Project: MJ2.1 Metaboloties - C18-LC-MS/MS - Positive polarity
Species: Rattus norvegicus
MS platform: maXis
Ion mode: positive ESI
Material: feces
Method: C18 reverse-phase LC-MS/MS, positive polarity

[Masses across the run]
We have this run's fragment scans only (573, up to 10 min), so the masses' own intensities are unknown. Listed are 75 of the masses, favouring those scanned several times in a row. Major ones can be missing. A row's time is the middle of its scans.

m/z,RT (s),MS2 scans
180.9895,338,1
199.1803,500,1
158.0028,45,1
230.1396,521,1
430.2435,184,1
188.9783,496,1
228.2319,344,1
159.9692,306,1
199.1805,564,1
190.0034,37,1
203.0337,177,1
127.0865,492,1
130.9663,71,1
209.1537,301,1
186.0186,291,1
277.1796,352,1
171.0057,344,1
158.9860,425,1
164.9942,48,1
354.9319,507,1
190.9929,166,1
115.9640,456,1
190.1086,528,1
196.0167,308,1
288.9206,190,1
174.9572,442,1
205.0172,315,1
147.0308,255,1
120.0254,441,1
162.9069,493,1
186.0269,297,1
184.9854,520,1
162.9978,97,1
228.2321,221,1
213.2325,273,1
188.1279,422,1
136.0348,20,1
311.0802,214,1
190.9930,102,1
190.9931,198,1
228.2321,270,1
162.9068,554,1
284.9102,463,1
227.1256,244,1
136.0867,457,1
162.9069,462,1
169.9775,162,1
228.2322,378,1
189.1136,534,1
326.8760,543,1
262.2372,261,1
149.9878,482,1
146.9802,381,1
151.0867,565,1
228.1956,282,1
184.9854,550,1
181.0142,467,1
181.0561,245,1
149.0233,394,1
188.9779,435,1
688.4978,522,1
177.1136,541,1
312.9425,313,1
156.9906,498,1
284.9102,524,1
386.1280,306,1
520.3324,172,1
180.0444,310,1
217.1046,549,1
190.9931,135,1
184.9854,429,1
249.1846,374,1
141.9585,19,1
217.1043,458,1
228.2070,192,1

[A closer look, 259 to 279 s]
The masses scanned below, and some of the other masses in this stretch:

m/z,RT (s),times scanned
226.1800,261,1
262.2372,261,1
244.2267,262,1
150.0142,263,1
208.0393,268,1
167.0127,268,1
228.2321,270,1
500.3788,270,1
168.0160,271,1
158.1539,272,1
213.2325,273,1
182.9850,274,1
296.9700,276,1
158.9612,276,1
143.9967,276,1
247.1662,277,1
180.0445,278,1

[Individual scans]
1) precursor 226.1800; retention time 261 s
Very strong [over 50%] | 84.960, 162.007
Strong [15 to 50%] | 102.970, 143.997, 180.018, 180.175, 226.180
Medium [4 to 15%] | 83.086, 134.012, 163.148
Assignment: Losses from the precursor: CH2O2 to 180.175. Ion formula probably C13H24NO2+. Much of the strong signal is not assigned to this ion.

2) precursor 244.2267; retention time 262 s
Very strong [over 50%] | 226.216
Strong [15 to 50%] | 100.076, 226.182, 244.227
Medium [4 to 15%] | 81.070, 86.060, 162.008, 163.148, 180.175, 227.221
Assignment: Losses from the precursor: H2O to 226.216. Likely formula C14H29NO2 ([M+H]+, ion C14H30NO2+).

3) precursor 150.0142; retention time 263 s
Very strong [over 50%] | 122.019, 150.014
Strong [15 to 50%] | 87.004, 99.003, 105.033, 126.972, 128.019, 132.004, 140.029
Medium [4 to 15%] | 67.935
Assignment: Losses from the precursor: H2O to 132.004, CO to 122.019.

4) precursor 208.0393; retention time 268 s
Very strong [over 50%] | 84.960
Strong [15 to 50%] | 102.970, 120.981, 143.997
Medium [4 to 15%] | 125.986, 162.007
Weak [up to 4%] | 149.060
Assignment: Probably not a sample metabolite as such: calcium adduct ion, CaC7H10N3O2+.

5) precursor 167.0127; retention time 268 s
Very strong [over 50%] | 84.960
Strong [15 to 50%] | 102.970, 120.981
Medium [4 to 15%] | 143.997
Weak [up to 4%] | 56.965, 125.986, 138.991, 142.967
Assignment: Reads as inorganic or metal-containing ion.

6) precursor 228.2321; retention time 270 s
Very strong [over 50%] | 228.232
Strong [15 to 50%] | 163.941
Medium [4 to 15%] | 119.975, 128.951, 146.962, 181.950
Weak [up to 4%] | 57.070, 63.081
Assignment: Reads as inorganic or metal-containing ion.

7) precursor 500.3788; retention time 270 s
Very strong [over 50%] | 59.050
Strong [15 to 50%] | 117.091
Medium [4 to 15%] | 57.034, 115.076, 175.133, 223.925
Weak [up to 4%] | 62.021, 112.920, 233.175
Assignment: Peaks explained: 175.133 C9H19O3+, 117.091 C6H13O2+, 115.076 C6H11O2+, 59.050 C3H7O+. Tentatively PPG (8), CC(O)COC(C)COC(C)COC(C)COC(C)COC(C)COC(C)COC(C)CO (C24H50O9, [M+NH4]+). Class: Organooxygen compounds.
Chance of each structure for C24H50O9 [M+NH4]+: PPG (8), CC(O)COC(C)COC(C)COC(C)COC(C)COC(C)COC(C)COC(C)CO, p=0.57 | CC(O)COC(C)COC(C)COC(C)COCC(C)OCC(C)OCC(C)OCC(C)O, p=0.06 | other, p=0.37

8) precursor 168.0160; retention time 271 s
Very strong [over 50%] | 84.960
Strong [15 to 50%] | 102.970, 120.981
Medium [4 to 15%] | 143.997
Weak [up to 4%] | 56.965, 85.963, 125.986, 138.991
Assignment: Reads as inorganic or metal-containing ion.

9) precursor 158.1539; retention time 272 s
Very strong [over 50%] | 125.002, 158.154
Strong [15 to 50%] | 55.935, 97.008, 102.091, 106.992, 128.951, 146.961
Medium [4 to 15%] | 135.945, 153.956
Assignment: Losses from the precursor: C4H8 to 102.091. Likely formula C9H19NO ([M+H]+, ion C9H20NO+). Much of the strong signal is not assigned to this ion.

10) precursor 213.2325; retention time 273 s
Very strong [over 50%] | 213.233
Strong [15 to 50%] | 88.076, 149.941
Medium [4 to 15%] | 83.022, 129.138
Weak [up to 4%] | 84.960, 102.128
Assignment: Unassigned.

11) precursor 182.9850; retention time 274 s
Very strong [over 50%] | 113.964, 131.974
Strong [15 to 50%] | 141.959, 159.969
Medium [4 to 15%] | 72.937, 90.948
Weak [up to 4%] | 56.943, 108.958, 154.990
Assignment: Reads as inorganic or metal-containing ion.

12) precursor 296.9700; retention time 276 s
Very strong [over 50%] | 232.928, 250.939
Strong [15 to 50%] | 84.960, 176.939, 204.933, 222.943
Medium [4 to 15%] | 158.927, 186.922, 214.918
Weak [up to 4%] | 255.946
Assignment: Reads as inorganic or metal-containing ion.

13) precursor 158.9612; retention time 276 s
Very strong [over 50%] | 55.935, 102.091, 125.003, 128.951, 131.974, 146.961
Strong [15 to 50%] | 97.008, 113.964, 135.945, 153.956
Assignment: Reads as inorganic or metal-containing ion.

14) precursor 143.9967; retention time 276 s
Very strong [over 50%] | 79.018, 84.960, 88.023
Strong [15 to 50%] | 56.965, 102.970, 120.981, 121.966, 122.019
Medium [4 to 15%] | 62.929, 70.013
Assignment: No confident match or formula.

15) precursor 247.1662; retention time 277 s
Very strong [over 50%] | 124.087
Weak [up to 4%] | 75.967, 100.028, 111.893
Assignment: Ion formula probably C12H19N6+. A better scan would help confirm this.

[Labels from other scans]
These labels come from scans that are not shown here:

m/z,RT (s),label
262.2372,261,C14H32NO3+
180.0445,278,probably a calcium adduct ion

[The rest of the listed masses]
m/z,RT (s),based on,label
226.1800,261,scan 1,tentatively C13H24NO2+ (the spectrum may be mixed)
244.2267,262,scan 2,probably C14H29NO2 [M+H]+
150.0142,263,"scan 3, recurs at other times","unlabelled (perhaps background, or a peak's tail)"
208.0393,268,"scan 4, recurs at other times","probably a calcium adduct ion (perhaps background, or a peak's tail)"
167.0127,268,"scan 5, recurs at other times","probably an inorganic or metal-containing ion (perhaps background, or a peak's tail)"
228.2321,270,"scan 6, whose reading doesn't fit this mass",unlabelled
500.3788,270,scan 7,"tentatively PPG (8), C24H50O9 [M+NH4]+, usually a lab contaminant"
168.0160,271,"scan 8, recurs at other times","probably an inorganic or metal-containing ion (perhaps background, or a peak's tail)"
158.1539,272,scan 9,probably C9H19NO [M+H]+ (the spectrum may be mixed)
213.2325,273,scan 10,unlabelled
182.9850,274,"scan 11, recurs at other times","probably an inorganic or metal-containing ion (perhaps background, or a peak's tail)"
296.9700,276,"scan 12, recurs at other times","probably an inorganic or metal-containing ion (perhaps background, or a peak's tail)"
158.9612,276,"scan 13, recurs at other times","probably an inorganic or metal-containing ion (perhaps background, or a peak's tail)"
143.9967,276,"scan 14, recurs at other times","unlabelled (perhaps background, or a peak's tail)"
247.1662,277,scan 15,tentatively C12H19N6+